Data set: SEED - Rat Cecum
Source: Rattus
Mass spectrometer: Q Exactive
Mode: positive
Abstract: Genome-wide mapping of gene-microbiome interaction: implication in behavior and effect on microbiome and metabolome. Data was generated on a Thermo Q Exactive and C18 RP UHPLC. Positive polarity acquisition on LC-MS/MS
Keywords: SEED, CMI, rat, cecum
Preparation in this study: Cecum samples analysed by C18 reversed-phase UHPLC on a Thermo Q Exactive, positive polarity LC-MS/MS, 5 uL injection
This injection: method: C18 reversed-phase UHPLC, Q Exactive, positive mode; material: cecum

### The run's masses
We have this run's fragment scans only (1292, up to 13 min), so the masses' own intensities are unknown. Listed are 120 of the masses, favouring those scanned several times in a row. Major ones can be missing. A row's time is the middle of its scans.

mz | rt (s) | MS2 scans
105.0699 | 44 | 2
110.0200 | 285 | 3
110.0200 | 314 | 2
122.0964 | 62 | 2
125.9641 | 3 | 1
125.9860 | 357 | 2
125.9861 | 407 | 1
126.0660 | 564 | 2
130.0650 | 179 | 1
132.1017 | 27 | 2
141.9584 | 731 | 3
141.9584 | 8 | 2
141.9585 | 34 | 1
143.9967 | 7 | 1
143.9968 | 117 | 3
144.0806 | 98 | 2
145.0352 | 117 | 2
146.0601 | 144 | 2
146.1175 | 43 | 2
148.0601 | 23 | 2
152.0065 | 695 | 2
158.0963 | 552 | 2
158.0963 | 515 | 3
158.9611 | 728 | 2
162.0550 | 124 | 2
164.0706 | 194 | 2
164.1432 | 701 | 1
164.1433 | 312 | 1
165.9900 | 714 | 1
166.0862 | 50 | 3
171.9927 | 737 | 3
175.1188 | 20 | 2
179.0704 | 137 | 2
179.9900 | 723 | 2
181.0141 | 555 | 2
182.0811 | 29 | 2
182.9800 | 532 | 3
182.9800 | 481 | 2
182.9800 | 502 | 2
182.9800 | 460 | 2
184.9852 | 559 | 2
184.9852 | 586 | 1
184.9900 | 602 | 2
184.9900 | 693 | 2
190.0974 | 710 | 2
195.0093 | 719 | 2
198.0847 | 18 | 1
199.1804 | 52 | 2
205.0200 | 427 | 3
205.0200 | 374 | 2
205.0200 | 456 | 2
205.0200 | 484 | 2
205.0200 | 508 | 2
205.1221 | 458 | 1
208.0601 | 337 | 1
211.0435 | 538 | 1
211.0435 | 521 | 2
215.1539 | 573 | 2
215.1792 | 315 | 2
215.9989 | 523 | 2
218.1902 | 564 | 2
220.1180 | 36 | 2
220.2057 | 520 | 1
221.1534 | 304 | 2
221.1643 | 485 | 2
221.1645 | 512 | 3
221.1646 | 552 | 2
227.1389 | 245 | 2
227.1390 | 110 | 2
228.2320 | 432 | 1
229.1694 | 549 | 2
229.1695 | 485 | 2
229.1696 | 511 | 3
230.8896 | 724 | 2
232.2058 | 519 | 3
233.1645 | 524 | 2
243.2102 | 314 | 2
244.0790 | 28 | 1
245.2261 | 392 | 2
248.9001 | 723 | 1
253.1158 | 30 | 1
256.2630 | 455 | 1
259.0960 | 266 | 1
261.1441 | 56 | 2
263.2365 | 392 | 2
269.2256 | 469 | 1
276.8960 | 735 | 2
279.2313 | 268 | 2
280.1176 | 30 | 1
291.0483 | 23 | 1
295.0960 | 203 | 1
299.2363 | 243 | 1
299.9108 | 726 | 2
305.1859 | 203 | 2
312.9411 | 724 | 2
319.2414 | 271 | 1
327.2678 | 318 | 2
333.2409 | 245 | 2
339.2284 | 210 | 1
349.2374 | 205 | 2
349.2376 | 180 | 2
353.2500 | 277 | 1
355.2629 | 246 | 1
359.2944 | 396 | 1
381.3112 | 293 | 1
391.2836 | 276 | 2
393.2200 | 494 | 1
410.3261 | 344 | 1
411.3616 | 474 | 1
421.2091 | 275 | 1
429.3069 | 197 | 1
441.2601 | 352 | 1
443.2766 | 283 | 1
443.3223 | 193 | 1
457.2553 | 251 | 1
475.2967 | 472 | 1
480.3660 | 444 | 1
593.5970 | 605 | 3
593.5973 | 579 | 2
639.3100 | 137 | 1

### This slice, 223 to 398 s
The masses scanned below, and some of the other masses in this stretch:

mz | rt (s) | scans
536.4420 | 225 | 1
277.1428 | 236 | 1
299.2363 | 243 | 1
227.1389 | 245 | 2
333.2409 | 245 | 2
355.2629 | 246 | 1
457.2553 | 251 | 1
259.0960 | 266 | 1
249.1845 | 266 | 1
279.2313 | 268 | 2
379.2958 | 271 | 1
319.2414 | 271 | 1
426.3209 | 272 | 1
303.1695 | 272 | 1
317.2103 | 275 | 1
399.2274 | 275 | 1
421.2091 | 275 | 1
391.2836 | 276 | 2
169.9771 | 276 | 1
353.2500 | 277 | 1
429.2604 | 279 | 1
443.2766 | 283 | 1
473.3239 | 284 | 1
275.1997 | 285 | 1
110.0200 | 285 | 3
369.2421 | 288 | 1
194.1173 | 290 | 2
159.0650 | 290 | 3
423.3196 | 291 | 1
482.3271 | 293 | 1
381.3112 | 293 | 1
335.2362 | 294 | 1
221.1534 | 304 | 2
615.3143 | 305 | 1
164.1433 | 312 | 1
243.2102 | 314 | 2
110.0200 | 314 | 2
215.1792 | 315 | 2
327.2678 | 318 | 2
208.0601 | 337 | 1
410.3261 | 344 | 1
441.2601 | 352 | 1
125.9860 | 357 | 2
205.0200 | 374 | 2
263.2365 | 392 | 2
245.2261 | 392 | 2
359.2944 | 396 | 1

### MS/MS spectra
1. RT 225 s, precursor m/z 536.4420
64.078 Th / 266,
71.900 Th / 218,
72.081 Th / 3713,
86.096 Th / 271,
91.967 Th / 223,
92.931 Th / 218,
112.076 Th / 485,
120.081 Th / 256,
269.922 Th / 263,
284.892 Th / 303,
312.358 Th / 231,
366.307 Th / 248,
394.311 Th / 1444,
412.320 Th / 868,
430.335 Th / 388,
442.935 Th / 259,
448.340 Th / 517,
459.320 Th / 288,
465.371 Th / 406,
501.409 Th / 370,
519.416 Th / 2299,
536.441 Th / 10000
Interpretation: Ion C31H58N3O4+, likely [M+H]+ of C31H57N3O4; structure open. Confidence 0.90. Class: Steroids and steroid derivatives.
Peaks: m/z 72.081 C4H10N+ | m/z 86.096 C5H12N+ | m/z 112.076 C6H10NO+ | m/z 120.081 C8H10N+ | m/z 448.340 C27H46NO4+ loss of C4H12N2 | m/z 519.416 C31H55N2O4+ loss of NH3 | m/z 536.441 precursor

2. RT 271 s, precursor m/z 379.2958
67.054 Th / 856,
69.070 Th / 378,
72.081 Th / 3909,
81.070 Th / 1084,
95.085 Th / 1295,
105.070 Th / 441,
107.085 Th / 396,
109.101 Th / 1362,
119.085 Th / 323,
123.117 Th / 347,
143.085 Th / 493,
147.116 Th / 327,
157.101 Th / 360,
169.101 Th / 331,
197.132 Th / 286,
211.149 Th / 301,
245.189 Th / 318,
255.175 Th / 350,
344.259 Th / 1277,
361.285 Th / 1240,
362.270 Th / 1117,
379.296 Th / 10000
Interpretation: Tentative composition C22H39N2O3+. This scan alone may not settle the call. Confidence 0.67.
Peaks: m/z 67.054 C5H7+ | m/z 69.070 C5H9+ | m/z 72.081 C4H10N+ | m/z 81.070 C6H9+ | m/z 95.085 C7H11+ | m/z 105.070 C8H9+ | m/z 107.085 C8H11+ | m/z 109.101 C8H13+ | m/z 119.085 C9H11+ | m/z 123.117 C9H15+ | m/z 143.085 C11H11+ | m/z 147.116 C11H15+ | m/z 157.101 C12H13+ | m/z 169.101 C13H13+ | m/z 197.132 C15H17+ | m/z 245.189 C17H25O+ | m/z 344.259 C22H34NO2+ loss of H2O + NH3 | m/z 361.285 C22H37N2O2+ loss of H2O | m/z 362.270 C22H36NO3+ loss of NH3 | m/z 379.296 precursor

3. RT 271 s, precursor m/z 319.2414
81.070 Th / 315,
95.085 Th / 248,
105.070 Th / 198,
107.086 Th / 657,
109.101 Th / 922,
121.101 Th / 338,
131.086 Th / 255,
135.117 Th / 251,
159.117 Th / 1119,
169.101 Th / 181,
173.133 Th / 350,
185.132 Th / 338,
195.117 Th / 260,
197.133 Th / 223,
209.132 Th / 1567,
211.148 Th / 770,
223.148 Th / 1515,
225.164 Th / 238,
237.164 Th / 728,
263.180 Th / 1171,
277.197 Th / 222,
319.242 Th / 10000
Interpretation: Tentative composition C24H31+. This scan alone may not settle the call. Confidence 0.69.
Peaks: m/z 81.070 C6H9+ | m/z 95.085 C7H11+ | m/z 105.070 C8H9+ | m/z 107.086 C8H11+ | m/z 109.101 C8H13+ | m/z 121.101 C9H13+ | m/z 131.086 C10H11+ | m/z 135.117 C10H15+ | m/z 159.117 C12H15+ | m/z 169.101 C13H13+ | m/z 173.133 C13H17+ | m/z 185.132 C14H17+ | m/z 195.117 C15H15+ | m/z 197.133 C15H17+ | m/z 209.132 C16H17+ | m/z 211.148 C16H19+ | m/z 223.148 C17H19+ loss of C7H12 | m/z 225.164 C17H21+ loss of C7H10 | m/z 237.164 C18H21+ loss of C6H10 | m/z 319.242 precursor

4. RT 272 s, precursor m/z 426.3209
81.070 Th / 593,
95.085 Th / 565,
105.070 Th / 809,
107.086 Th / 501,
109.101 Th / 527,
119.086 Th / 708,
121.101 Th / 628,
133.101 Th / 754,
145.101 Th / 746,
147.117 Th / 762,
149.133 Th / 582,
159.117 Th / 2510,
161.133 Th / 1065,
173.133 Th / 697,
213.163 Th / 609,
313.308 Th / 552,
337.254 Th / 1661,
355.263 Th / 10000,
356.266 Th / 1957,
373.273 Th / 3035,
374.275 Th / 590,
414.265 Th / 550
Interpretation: Likely Muricholic acid, CC(CCC(=O)O)C1CCC2C3C(O)C(O)C4CC(O)CCC4(C)C3CCC12C (C24H40O5, [M+NH4]+). Confidence 0.71. Class: Steroids and steroid derivatives.
Candidates for C24H40O5 [M+NH4]+, with the chance of each: Muricholic acid, CC(CCC(=O)O)C1CCC2C3C(O)C(O)C4CC(O)CCC4(C)C3CCC12C, p=71% | CC(CCC(=O)O)C1CCC2C3C(O)CC4CC(O)CCC4(C)C3C(O)CC12C, p=5% | something else, p=24%
Peaks: m/z 81.070 C6H9+ | m/z 95.085 C7H11+ | m/z 105.070 C8H9+ | m/z 107.086 C8H11+ | m/z 109.101 C8H13+ | m/z 119.086 C9H11+ | m/z 121.101 C9H13+ | m/z 133.101 C10H13+ | m/z 145.101 C11H13+ | m/z 147.117 C11H15+ | m/z 149.133 C11H17+ | m/z 159.117 C12H15+ | m/z 161.133 C12H17+ | m/z 173.133 C13H17+ | m/z 213.163 C16H21+ | m/z 355.263 C24H35O2+ | m/z 373.273 C24H37O3+ loss of 2 H2O + NH3

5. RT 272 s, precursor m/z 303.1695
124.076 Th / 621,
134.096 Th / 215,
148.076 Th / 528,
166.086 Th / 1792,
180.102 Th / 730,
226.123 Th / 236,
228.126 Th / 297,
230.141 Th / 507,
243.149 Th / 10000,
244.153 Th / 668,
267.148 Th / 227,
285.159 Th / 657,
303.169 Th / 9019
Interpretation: [M+H]+ of C17H22N2O3; a weak lead is CCC1=C(C)C(=O)NC1=Cc1[nH]c(C)c(CCC(=O)O)c1C or something close to it. Confidence 0.52. Class: Tetrapyrroles and derivatives.
Candidates for C17H22N2O3 [M+H]+, with the chance of each: CCC1=C(C)C(=O)NC1=Cc1[nH]c(C)c(CCC(=O)O)c1C, p=29% | CCC1=C(CC)C(=Cc2[nH]cc(CCC(=O)O)c2C)NC1=O, p=5% | CCC1=C(C)C(=O)NC1=Cc1cc(C)c(CCCC(=O)O)[nH]1, p=4% | something else, p=62%
Peaks: m/z 124.076 C7H10NO+ | m/z 148.076 C9H10NO+ | m/z 166.086 C9H12NO2+ | m/z 180.102 C10H14NO2+ | m/z 243.149 C15H19N2O+ loss of C2H4O2 | m/z 285.159 C17H21N2O2+ loss of H2O | m/z 303.169 precursor

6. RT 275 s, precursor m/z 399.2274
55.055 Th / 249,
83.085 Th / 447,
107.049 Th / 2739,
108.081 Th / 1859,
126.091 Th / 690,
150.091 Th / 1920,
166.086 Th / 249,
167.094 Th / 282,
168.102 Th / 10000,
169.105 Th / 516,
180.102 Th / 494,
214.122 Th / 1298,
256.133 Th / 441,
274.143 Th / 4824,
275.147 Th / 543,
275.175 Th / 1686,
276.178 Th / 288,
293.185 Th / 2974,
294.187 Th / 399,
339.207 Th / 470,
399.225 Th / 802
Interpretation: Ion C23H31N2O4+, likely [M+H]+ of C23H30N2O4; structure open. Confidence 0.84.
Peaks: m/z 83.085 C6H11+ | m/z 107.049 C7H7O+ | m/z 108.081 C7H10N+ | m/z 126.091 C7H12NO+ | m/z 150.091 C9H12NO+ | m/z 168.102 C9H14NO2+ | m/z 180.102 C10H14NO2+ | m/z 214.122 C14H16NO+ | m/z 256.133 C16H18NO2+ | m/z 274.143 C16H20NO3+ | m/z 275.175 C16H23N2O2+ | m/z 293.185 C16H25N2O3+ | m/z 339.207 C21H27N2O2+ loss of C2H4O2 | m/z 399.225 precursor

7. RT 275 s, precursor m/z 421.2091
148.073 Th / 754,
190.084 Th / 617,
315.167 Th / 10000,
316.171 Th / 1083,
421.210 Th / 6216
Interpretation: Appears at about the same time as scan 6, and together they fit one molecule, C23H30N2O4, as [M+H]+ there and [M+Na]+ here. The ion is then C23H30N2NaO4+.
Peaks: m/z 148.073 C7H11NNaO+ | m/z 190.084 C9H13NNaO2+ | m/z 315.167 C16H24N2NaO3+ | m/z 421.210 precursor

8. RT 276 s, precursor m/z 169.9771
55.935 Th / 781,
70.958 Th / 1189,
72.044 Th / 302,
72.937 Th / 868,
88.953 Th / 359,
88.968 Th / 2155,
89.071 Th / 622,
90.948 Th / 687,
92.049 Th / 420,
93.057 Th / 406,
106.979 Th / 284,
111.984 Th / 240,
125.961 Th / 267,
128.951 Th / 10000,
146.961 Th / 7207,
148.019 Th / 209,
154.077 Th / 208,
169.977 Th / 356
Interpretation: Likely inorganic or metal-containing ion. Confidence 0.80.

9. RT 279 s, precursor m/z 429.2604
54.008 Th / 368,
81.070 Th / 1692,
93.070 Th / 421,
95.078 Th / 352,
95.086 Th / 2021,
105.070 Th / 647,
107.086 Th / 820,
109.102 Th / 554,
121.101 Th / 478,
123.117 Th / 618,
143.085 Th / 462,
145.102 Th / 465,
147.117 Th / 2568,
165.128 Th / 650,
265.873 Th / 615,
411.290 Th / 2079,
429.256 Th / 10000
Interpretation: Small ions: 165.128 C11H17O+, 147.117 C11H15+, 143.085 C11H11+, 123.117 C9H15+, 121.101 C9H13+, 107.086 C8H11+, 105.070 C8H9+, 95.086 C7H11+, 93.070 C7H9+, 81.070 C6H9+.

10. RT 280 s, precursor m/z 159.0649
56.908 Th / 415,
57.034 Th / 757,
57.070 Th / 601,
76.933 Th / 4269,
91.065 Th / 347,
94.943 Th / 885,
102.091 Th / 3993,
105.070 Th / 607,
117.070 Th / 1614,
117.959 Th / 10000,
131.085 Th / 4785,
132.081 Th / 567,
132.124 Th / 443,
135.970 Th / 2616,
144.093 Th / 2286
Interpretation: Likely inorganic or metal-containing ion. This scan alone may not settle the call. Confidence 0.78.

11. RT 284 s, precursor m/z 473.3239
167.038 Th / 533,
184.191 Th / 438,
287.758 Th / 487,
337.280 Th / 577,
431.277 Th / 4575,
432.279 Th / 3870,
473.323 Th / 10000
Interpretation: Tentative composition C27H46NaO5+.

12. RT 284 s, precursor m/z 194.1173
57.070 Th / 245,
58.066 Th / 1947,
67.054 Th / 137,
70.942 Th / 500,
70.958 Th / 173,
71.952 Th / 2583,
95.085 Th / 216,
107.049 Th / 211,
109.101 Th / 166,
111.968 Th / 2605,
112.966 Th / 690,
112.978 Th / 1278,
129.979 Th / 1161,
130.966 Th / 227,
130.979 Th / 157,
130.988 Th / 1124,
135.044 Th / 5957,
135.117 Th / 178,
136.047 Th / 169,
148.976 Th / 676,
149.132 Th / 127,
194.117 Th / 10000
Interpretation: Ion C11H16NO2+, likely [M]+ of C11H16NO2; structure open.

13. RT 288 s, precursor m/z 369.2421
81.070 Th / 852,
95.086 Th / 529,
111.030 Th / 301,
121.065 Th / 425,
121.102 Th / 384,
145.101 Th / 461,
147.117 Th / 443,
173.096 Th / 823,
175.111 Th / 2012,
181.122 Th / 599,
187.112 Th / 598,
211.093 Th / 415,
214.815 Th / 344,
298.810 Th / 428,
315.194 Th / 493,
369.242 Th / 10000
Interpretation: Tentative composition C24H33O3+. Confidence 0.79.
Candidates for C24H32O3 [M+H]+, with the chance of each: CC12CCC(=O)C=C1CCC1C2=CCC2(C)C1CC(C1CC1)C2C(=O)CO, p=18% | CC1CC12CC1C3CCC4=CC(=O)CCC4(C)C3=CCC1(C)C2C(=O)CO, p=9% | CC12CCC(=O)CC1=CCC1C2CCC2(C)C(c3coc(CO)c3)CCC12, p=6% | CCC12CCC(=O)C=C1CCC1C2=CCC2(C)C1CCCC21CCC(=O)O1, p=5% | something else, p=62%
Peaks: m/z 81.070 C6H9+ | m/z 95.086 C7H11+ | m/z 121.065 C8H9O+ | m/z 121.102 C9H13+ | m/z 145.101 C11H13+ | m/z 147.117 C11H15+ | m/z 173.096 C12H13O+ | m/z 175.111 C12H15O+ | m/z 181.122 C11H17O2+ | m/z 187.112 C13H15O+ | m/z 369.242 precursor

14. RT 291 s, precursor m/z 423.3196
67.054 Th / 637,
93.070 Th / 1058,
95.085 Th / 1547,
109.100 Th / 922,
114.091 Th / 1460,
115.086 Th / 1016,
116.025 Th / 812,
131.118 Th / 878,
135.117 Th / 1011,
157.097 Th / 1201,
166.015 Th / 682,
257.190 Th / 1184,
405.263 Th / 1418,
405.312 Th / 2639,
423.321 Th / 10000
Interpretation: Tentative composition C24H43N2O4+. This scan alone may not settle the call. Confidence 0.83.
Peaks: m/z 67.054 C5H7+ | m/z 93.070 C7H9+ | m/z 95.085 C7H11+ | m/z 109.100 C8H13+ | m/z 114.091 C6H12NO+ | m/z 115.086 C5H11N2O+ | m/z 131.118 C6H15N2O+ | m/z 135.117 C10H15+ | m/z 157.097 C7H13N2O2+ | m/z 405.312 C24H41N2O3+ loss of H2O | m/z 423.321 precursor

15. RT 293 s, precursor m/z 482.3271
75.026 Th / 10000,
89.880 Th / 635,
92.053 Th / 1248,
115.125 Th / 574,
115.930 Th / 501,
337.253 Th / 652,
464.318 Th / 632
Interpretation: [M+H]+ of C27H47NO4S; a weak lead is CSCCNC(=O)CCC(C)C1CCC2C3C(O)C(O)C4CC(O)CCC4(C)C3CCC12C or something close to it. Confidence 0.51. Class: Steroids and steroid derivatives.
Candidates for C27H47NO4S [M+H]+, with the chance of each: CSCCNC(=O)CCC(C)C1CCC2C3C(O)C(O)C4CC(O)CCC4(C)C3CCC12C, p=41% | CSCCNC(=O)CCC(C)C1CCC2C3C(O)CC4CC(O)CCC4(C)C3CC(O)C12C, p=23% | something else, p=36%
Peaks: m/z 75.026 C3H7S+ | m/z 92.053 C3H10NS+ | m/z 337.253 C24H33O+ | m/z 464.318 C27H46NO3S+ loss of H2O

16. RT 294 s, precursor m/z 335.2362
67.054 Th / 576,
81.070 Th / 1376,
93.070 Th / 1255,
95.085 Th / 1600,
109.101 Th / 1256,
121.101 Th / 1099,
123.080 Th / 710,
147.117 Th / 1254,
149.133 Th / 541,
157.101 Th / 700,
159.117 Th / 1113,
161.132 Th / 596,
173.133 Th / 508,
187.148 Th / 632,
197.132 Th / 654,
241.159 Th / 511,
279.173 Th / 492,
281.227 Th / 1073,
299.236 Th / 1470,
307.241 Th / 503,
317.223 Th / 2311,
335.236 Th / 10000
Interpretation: The ion is C24H31O+. Confidence 0.97.
Candidates for C24H34O3 [M+H-2H2O]+, with the chance of each: 3beta-Hydroxychola-5,16,22-trien-24-oic Acid, CC(C=CC(=O)O)C1=CCC2C3CC=C4CC(O)CCC4(C)C3CCC12C, p=10% | CC12CCC(O)C=C1C1CC1C1C2CCC2(C)C1C1CC1C21CCC(O)O1, p=5% | CC12CCC(O)CC1=CC(O)C1C2CCC2(C)C(C3=CCCC3)C(=O)CC12, p=4% | something else, p=81%
Peaks: m/z 67.054 C5H7+ | m/z 81.070 C6H9+ | m/z 93.070 C7H9+ | m/z 95.085 C7H11+ | m/z 109.101 C8H13+ | m/z 121.101 C9H13+ | m/z 123.080 C8H11O+ | m/z 147.117 C11H15+ | m/z 149.133 C11H17+ | m/z 157.101 C12H13+ | m/z 159.117 C12H15+ | m/z 161.132 C12H17+ | m/z 173.133 C13H17+ | m/z 187.148 C14H19+ | m/z 197.132 C15H17+ | m/z 241.159 C17H21O+ loss of C7H10 | m/z 281.227 C21H29+ loss of C3H2O | m/z 307.241 C23H31+ loss of CO | m/z 335.236 precursor

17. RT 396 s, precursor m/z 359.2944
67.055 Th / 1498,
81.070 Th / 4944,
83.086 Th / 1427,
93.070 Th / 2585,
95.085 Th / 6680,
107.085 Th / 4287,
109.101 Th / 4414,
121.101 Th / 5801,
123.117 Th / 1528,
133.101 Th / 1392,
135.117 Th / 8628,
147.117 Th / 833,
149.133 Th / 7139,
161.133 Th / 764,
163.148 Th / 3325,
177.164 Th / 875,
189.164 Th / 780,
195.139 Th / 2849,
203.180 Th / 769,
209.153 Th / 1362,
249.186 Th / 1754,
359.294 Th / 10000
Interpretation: Tentatively Lithocholic acid, CC(CCC(=O)O)C1CCC2C3CCC4CC(O)CCC4(C)C3CCC12C (C24H40O3, [M+H-H2O]+). Confidence 0.61. Class: Steroids and steroid derivatives.
Candidates for C24H40O3 [M+H-H2O]+, with the chance of each: Lithocholic acid, CC(CCC(=O)O)C1CCC2C3CCC4CC(O)CCC4(C)C3CCC12C, p=61% | CC(CCC(=O)O)C1CCC2C3CCC4CCCC(O)C4(C)C3CCC12C, p=4% | 7alpha-Hydroxy-5beta-cholan-24-oic Acid, CC(CCC(=O)O)C1CCC2C3C(O)CC4CCCCC4(C)C3CCC12C, p=3% | something else, p=32%
Peaks: m/z 67.055 C5H7+ | m/z 81.070 C6H9+ | m/z 83.086 C6H11+ | m/z 93.070 C7H9+ | m/z 95.085 C7H11+ | m/z 107.085 C8H11+ | m/z 109.101 C8H13+ | m/z 121.101 C9H13+ | m/z 123.117 C9H15+ | m/z 133.101 C10H13+ | m/z 135.117 C10H15+ | m/z 147.117 C11H15+ | m/z 149.133 C11H17+ | m/z 161.133 C12H17+ | m/z 163.148 C12H19+ | m/z 177.164 C13H21+ | m/z 189.164 C14H21+ | m/z 195.139 C12H19O2+ | m/z 209.153 C13H21O2+ | m/z 359.294 precursor

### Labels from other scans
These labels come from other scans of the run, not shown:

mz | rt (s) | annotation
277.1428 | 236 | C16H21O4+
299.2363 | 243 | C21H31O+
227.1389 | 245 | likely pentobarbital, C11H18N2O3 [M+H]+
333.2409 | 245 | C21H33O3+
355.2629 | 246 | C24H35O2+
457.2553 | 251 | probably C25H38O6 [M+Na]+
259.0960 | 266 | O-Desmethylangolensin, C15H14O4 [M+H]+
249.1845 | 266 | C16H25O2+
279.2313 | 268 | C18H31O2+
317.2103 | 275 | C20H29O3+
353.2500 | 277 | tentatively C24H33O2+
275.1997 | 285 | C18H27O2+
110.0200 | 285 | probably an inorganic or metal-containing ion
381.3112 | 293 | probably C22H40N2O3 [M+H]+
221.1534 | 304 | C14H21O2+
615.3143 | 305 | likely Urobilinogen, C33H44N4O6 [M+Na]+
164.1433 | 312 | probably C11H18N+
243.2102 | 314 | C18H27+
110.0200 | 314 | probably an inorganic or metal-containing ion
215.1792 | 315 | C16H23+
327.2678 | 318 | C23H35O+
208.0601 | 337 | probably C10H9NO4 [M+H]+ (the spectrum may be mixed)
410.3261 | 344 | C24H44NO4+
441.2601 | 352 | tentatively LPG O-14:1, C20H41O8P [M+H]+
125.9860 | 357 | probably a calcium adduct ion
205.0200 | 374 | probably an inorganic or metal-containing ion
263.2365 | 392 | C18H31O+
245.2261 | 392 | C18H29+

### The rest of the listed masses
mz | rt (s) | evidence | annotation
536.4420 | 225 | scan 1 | probably C31H57N3O4 [M+H]+
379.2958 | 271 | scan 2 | tentatively C22H39N2O3+
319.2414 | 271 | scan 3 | tentatively C24H31+
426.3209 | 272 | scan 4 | likely Muricholic acid, C24H40O5 [M+NH4]+
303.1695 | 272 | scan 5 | tentatively CCC1=C(C)C(=O)NC1=Cc1[nH]c(C)c(CCC(=O)O)c1C or an isomer, C17H22N2O3 [M+H]+
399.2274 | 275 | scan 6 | probably C23H30N2O4 [M+H]+
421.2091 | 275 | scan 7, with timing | probably [M+Na]+ of the molecule that gives 399.2274 (C23H30N2O4)
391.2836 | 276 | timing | probably [M+H-H2O]+ of the molecule that gives 426.3209 (likely Muricholic acid)
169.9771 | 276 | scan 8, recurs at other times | probably an inorganic or metal-containing ion (perhaps background, or a peak's tail)
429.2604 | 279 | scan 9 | unknown
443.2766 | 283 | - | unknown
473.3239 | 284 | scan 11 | tentatively C27H46NaO5+
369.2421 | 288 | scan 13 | tentatively C24H33O3+
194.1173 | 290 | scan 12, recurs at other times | probably C11H16NO2 [M]+ (perhaps background, or a peak's tail)
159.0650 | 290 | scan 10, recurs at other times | probably an inorganic or metal-containing ion (perhaps background, or a peak's tail)
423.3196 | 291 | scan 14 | tentatively C24H43N2O4+
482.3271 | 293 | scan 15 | tentatively CSCCNC(=O)CCC(C)C1CCC2C3C(O)C(O)C4CC(O)CCC4(C)C3CCC12C or an isomer, C27H47NO4S [M+H]+
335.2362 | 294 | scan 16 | C24H31O+
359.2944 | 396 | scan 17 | tentatively Lithocholic acid, C24H40O3 [M+H-H2O]+

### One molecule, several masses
- At 272 s, 2 masses probably come from one molecule, likely Muricholic acid (C24H40O5): 426.3209 [M+NH4]+ and 391.2836 [M+H-H2O]+.
- At 275 s, 2 masses probably come from one molecule, C23H30N2O4: 399.2274 [M+H]+ and 421.2091 [M+Na]+.